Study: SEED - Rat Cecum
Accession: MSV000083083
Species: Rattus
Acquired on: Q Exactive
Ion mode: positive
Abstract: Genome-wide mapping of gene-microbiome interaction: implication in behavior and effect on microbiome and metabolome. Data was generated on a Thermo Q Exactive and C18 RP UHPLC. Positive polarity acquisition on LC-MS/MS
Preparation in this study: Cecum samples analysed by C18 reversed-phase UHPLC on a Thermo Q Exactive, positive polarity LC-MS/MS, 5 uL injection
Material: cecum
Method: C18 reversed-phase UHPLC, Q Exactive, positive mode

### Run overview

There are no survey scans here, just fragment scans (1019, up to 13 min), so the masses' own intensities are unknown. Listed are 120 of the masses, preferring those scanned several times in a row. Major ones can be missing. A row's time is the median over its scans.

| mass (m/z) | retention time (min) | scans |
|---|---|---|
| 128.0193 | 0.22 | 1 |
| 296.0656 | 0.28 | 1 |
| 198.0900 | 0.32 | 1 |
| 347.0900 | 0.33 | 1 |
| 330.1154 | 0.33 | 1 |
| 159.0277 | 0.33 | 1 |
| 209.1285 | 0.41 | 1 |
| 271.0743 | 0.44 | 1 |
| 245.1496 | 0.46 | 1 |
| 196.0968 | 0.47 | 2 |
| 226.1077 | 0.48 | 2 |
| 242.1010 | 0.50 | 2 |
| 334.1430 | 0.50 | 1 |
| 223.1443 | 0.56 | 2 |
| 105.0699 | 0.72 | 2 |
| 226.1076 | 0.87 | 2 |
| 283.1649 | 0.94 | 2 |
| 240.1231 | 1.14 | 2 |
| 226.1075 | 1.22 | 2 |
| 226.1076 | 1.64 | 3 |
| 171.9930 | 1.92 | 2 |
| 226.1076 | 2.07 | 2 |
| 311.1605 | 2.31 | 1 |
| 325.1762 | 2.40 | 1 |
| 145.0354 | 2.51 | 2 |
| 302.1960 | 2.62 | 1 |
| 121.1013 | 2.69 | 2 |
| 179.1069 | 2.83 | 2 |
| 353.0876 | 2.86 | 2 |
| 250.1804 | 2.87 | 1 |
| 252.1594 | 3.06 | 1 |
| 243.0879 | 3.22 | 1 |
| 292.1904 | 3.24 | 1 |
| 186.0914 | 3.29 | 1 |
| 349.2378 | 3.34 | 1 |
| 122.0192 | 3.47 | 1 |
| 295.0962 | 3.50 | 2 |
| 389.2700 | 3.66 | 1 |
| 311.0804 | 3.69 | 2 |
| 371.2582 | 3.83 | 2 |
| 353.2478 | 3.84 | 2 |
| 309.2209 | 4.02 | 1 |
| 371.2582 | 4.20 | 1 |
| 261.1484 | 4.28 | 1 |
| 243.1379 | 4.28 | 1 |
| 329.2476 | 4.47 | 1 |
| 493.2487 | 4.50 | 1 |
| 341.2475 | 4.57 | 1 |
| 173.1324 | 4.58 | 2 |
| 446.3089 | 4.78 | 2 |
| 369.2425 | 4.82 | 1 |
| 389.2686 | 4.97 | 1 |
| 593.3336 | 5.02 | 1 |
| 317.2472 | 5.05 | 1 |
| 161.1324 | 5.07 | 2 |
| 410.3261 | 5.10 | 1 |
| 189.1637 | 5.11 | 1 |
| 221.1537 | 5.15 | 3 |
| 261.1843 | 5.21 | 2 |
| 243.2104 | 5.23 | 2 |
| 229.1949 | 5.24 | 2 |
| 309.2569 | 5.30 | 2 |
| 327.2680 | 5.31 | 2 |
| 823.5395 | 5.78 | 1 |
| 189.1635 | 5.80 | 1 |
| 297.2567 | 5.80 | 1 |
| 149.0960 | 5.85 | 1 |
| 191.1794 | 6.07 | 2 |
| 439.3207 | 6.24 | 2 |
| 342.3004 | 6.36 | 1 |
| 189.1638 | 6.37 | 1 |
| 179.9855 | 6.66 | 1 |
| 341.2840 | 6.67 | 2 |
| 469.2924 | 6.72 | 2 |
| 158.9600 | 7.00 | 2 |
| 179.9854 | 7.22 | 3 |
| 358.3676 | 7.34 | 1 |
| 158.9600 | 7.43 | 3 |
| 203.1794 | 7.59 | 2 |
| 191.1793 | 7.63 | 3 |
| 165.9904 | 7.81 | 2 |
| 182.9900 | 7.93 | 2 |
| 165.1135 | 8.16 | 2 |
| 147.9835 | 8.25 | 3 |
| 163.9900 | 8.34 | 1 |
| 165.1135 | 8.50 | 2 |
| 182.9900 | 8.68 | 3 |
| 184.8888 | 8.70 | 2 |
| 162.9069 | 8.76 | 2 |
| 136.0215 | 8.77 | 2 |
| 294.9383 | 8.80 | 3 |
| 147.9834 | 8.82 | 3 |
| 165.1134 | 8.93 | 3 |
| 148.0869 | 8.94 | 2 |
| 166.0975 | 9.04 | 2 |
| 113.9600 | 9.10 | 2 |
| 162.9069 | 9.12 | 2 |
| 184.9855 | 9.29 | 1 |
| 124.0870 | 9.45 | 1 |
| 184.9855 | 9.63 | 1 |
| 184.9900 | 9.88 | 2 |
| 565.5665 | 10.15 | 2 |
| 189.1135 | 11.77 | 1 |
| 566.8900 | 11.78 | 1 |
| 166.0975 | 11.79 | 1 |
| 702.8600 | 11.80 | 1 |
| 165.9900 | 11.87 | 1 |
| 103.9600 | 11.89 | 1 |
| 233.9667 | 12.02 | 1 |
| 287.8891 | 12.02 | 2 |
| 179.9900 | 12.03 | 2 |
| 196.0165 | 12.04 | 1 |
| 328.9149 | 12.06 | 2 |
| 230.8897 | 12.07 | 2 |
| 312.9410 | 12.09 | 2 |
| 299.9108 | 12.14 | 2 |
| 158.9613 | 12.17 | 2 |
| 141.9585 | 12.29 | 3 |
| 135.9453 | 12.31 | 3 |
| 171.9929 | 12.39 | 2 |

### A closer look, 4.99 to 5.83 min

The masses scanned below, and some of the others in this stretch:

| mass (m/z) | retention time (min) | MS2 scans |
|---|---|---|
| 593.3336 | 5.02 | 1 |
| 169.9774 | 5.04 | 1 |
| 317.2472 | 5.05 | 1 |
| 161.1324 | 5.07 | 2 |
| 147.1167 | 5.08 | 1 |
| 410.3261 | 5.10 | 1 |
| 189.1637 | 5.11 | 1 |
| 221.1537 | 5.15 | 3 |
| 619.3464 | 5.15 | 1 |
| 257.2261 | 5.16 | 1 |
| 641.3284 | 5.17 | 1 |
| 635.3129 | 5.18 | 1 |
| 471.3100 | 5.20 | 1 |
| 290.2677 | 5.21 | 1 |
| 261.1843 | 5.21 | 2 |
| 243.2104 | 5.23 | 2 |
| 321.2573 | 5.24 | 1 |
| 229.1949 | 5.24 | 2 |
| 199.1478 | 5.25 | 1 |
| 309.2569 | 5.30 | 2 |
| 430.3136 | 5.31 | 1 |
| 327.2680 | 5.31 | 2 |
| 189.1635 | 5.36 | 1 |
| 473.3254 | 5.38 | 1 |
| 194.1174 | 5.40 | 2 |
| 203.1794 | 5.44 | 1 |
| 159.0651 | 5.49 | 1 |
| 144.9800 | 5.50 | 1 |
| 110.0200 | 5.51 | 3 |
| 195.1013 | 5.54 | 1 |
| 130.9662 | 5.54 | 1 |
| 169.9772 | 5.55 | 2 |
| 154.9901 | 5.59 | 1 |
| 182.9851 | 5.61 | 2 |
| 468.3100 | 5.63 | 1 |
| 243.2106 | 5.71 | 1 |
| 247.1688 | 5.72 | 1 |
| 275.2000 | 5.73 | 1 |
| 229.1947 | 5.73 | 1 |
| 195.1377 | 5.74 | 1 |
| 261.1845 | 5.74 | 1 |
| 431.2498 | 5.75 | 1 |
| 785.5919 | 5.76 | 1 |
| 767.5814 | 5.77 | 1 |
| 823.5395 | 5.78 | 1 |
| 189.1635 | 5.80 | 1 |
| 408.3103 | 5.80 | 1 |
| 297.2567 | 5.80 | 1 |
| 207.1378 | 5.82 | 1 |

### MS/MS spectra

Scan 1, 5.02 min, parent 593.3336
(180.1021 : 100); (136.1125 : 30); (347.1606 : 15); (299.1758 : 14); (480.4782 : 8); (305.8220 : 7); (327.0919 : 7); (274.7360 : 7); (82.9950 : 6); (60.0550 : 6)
[M+H]+ of C33H44N4O6; best candidate, uncertain: Urobilinogen, CCC1=C(C)C(Cc2[nH]c(Cc3[nH]c(CC4NC(=O)C(C)=C4CC)c(C)c3CCC(=O)O)c(CCC(=O)O)c2C)NC1=O. Likely class: Tetrapyrroles and derivatives.
Possible structures for C33H44N4O6 [M+H]+ (probability): Urobilinogen, CCC1=C(C)C(Cc2[nH]c(Cc3[nH]c(CC4NC(=O)C(C)=C4CC)c(C)c3CCC(=O)O)c(CCC(=O)O)c2C)NC1=O 0.57; CCC1=C(C)C(Cc2[nH]c(Cc3[nH]c(CC4NC(=O)C(CC)=C4C)c(C)c3CCC(=O)O)c(CCC(=O)O)c2C)NC1=O 0.08; none of these 0.35
Assigned peaks: 347.1606 C18H23N2O5+; 299.1758 C18H23N2O2+; 180.1021 C10H14NO2+; 136.1125 C9H14N+

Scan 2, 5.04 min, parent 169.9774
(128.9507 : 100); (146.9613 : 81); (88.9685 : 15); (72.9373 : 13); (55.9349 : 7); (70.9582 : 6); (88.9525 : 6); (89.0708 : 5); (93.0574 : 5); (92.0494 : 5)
Likely inorganic or metal-containing ion.

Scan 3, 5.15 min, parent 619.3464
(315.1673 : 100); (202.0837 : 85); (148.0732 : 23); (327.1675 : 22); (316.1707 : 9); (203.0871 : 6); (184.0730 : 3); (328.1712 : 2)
Likely Stercobilinogen, CCC1C(=O)NC(Cc2[nH]c(Cc3[nH]c(CC4NC(=O)C(C)C4CC)c(C)c3CCC(=O)O)c(CCC(=O)O)c2C)C1C (C33H48N4O6, [M+Na]+).
Possible structures for C33H48N4O6 [M+Na]+ (probability): Stercobilinogen, CCC1C(=O)NC(Cc2[nH]c(Cc3[nH]c(CC4NC(=O)C(C)C4CC)c(C)c3CCC(=O)O)c(CCC(=O)O)c2C)C1C 0.77; none of these 0.23
Assigned peaks: 202.0837 C10H13NNaO2+; 148.0732 C7H11NNaO+

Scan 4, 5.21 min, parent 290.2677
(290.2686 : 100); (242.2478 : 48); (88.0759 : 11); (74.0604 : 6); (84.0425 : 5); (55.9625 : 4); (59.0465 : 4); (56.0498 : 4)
[M+H]+ of C16H35NO3; a weak lead is N,N-bis(2-hydroxyethyl)dodecan-1-amine oxide, CCCCCCCCCCCC[N+]([O-])(CCO)CCO or something close to it. Likely class: Organonitrogen compounds.
Assigned peaks: 290.2686 C16H36NO3+ (precursor); 242.2478 C15H32NO+ (loss of CH4O2); 88.0759 C4H10NO+; 74.0604 C3H8NO+; 56.0498 C3H6N+

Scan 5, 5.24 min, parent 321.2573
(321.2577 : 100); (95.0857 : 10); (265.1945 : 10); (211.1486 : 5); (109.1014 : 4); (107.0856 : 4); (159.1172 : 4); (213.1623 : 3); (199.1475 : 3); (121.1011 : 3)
Tentative composition C24H33+. This scan alone may not settle the call.
Assigned peaks: 321.2577 C24H33+ (precursor); 265.1945 C20H25+ (loss of C4H8); 211.1486 C16H19+; 199.1475 C15H19+; 159.1172 C12H15+; 121.1011 C9H13+; 109.1014 C8H13+; 107.0856 C8H11+; 95.0857 C7H11+

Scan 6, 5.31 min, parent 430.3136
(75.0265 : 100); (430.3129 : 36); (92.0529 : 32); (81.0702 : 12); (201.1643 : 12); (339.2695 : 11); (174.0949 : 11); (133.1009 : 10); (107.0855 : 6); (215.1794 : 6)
C27H44NOS+; most likely C27H47NO3S as [M+H-2H2O]+. No structure assigned.
Possible structures for C27H47NO3S [M+H-2H2O]+ (probability): CSCCNC(=O)CCC(C)C1CCC2C3C(O)CC4CC(O)CCC4(C)C3CCC12C 0.24; CSCCNC(=O)CCC(C)C1CCC2C3CC(O)C4CC(O)CCC4(C)C3CCC12C (in silico) 0.11; CSCCNC(=O)CCC(C)C1CCC2C3CCC4CC(O)CCC4(C)C3CC(O)C12C 0.04; none of these 0.61
Assigned peaks: 430.3129 C27H44NOS+ (precursor); 339.2695 C24H35O+ (loss of C3H9NS); 215.1794 C16H23+; 201.1643 C15H21+; 174.0949 C8H16NOS+; 133.1009 C10H13+; 107.0855 C8H11+; 92.0529 C3H10NS+; 81.0702 C6H9+; 75.0265 C3H7S+

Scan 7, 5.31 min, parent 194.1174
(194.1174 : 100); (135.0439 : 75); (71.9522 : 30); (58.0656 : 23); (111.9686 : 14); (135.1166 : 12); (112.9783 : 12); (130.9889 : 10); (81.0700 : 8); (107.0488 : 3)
C11H16NO2+; most likely C11H16NO2 as [M]+. No structure assigned.
Possible structures for C11H16NO2 [M]+ (probability): (4-carboxyphenyl)methyl-trimethylazanium, C[N+](C)(C)Cc1ccc(C(=O)O)cc1 0.48; (3-carboxyphenyl)methyl-trimethylazanium, C[N+](C)(C)Cc1cccc(C(=O)O)c1 0.03; none of these 0.49
Assigned peaks: 194.1174 C11H16NO2+ (precursor); 135.1166 C10H15+ (loss of CHNO2); 135.0439 C8H7O2+ (loss of C3H9N); 107.0488 C7H7O+ (loss of C4H9NO); 81.0700 C6H9+; 58.0656 C3H8N+

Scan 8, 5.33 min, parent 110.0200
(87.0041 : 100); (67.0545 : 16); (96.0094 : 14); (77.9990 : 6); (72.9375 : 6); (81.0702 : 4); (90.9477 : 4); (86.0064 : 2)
Likely inorganic or metal-containing ion. This scan alone may not settle the call.

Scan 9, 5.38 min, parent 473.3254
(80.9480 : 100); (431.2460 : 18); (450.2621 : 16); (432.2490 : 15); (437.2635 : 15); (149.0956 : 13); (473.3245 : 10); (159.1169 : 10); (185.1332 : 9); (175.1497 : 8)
Tentative composition C29H45O5+. This scan alone may not settle the call. Much of the strong signal is not assigned to this ion.

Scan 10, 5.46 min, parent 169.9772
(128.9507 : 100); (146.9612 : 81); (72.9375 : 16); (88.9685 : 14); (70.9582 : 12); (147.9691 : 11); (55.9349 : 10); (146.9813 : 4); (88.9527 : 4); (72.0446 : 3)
Likely inorganic or metal-containing ion.

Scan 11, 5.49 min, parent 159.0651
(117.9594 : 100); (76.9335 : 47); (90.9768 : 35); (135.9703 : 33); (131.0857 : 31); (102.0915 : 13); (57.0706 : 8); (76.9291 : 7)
Likely inorganic or metal-containing ion.

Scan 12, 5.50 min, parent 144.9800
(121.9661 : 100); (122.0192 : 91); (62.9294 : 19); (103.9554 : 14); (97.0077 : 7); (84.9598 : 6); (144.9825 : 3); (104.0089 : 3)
Likely inorganic or metal-containing ion.

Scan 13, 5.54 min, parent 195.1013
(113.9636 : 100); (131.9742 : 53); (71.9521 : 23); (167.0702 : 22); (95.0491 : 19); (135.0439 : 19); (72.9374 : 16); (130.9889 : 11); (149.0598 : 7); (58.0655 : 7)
C11H15O3+; most likely C11H14O3 as [M+H]+. No structure assigned. Much of the strong signal is not assigned to this ion.

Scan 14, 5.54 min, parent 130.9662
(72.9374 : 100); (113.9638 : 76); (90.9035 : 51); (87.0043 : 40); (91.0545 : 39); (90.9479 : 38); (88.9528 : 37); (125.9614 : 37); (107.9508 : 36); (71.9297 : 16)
Likely inorganic or metal-containing ion.

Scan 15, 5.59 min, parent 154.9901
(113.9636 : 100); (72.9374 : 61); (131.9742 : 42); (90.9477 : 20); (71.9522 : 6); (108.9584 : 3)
Likely inorganic or metal-containing ion.

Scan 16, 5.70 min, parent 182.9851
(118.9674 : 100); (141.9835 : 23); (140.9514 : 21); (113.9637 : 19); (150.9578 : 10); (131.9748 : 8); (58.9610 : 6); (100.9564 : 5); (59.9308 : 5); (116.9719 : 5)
Likely inorganic or metal-containing ion.

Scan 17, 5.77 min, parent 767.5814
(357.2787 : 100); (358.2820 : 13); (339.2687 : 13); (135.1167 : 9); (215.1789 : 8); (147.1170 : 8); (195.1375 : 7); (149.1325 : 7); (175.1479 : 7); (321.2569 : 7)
[M+H]+ of C48H78O7; a weak lead is CC(CCC(=O)OC1CCC2(C)C(CCC3C2CC(O)C2(C)C(C(C)CCC(=O)O)CCC32)C1)C1CCC2C3CCC4CC(O)CCC4(C)C3CC(O)C12C or something close to it. Likely class: Steroids and steroid derivatives.
Assigned peaks: 357.2787 C24H37O2+; 339.2687 C24H35O+; 321.2569 C24H33+; 215.1789 C16H23+; 195.1375 C12H19O2+; 175.1479 C13H19+; 149.1325 C11H17+; 147.1170 C11H15+; 135.1167 C10H15+

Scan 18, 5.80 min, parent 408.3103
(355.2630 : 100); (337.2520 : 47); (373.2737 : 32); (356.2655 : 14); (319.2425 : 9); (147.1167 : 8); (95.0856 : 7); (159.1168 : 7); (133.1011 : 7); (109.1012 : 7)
[M+NH4]+ of C24H38O4; a weak lead is 7alpha-hydroxy-3-oxo-5beta-cholan-24-oate, CC(CCC(=O)O)C1CCC2C3C(O)CC4CC(=O)CCC4(C)C3CCC12C or something close to it. Likely class: Steroids and steroid derivatives.
Assigned peaks: 373.2737 C24H37O3+ (loss of H2O + NH3); 355.2630 C24H35O2+ (loss of 2 H2O + NH3); 337.2520 C24H33O+; 319.2425 C24H31+; 159.1168 C12H15+; 147.1167 C11H15+; 133.1011 C10H13+; 109.1012 C8H13+; 95.0856 C7H11+

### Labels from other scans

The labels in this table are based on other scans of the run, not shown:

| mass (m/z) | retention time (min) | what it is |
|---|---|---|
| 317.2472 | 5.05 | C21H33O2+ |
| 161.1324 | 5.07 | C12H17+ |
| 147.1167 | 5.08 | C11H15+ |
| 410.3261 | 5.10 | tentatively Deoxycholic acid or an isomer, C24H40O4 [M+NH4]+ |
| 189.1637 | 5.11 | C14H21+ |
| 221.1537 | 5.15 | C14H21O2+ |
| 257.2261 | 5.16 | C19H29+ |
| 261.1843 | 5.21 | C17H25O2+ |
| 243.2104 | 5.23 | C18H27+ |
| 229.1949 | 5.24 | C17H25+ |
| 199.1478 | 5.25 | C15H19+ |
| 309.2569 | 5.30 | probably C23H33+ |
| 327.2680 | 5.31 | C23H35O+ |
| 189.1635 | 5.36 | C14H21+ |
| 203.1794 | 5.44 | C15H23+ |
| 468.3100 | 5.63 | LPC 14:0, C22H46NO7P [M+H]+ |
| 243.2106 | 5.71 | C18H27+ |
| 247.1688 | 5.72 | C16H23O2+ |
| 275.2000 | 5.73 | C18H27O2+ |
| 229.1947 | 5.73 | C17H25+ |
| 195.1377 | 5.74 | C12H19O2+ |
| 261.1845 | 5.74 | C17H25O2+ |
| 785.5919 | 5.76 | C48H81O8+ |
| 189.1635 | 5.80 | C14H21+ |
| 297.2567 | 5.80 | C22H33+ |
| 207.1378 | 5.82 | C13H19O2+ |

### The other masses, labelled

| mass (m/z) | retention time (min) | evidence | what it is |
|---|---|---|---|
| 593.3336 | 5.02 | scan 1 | tentatively Urobilinogen, C33H44N4O6 [M+H]+ |
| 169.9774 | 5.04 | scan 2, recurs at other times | probably an inorganic or metal-containing ion (perhaps background, or a peak's tail) |
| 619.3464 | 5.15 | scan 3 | likely Stercobilinogen, C33H48N4O6 [M+Na]+ |
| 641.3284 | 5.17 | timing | probably [M+2Na-H]+ of the molecule that gives 619.3464 (likely Stercobilinogen) |
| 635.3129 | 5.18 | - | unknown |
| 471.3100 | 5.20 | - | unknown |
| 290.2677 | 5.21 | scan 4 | tentatively N,N-bis(2-hydroxyethyl)dodecan-1-amine oxide or an isomer, C16H35NO3 [M+H]+, usually a lab contaminant |
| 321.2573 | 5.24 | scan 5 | tentatively C24H33+ |
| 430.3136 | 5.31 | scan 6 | probably C27H47NO3S [M+H-2H2O]+ |
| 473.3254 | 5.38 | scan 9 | tentatively C29H45O5+ (the spectrum may be mixed) |
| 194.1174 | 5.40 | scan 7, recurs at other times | probably C11H16NO2 [M]+ (perhaps background, or a peak's tail) |
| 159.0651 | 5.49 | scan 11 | probably an inorganic or metal-containing ion |
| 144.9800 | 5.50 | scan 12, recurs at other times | probably an inorganic or metal-containing ion (perhaps background, or a peak's tail) |
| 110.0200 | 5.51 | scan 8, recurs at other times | probably an inorganic or metal-containing ion (perhaps background, or a peak's tail) |
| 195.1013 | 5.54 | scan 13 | probably C11H14O3 [M+H]+ (the spectrum may be mixed) |
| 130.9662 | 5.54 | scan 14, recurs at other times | probably an inorganic or metal-containing ion (perhaps background, or a peak's tail) |
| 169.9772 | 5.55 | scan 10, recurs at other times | probably an inorganic or metal-containing ion (perhaps background, or a peak's tail) |
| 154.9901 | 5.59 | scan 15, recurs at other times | probably an inorganic or metal-containing ion (perhaps background, or a peak's tail) |
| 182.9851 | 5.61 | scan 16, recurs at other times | probably an inorganic or metal-containing ion (perhaps background, or a peak's tail) |
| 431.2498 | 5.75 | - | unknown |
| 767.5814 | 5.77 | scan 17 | tentatively CC(CCC(=O)OC1CCC2(C)C(CCC3C2CC(O)C2(C)C(C(C)CCC(=O)O)CCC32)C1)C1CCC2C3CCC4CC(O)CCC4(C)C3CC(O)C12C or an isomer, C48H78O7 [M+H]+ |
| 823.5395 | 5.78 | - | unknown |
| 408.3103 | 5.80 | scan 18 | tentatively 7alpha-hydroxy-3-oxo-5beta-cholan-24-oate or an isomer, C24H38O4 [M+NH4]+ |

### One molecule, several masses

- At 5.15 min, 2 masses probably come from one molecule, likely Stercobilinogen (C33H48N4O6): 619.3464 [M+Na]+ and 641.3284 [M+2Na-H]+.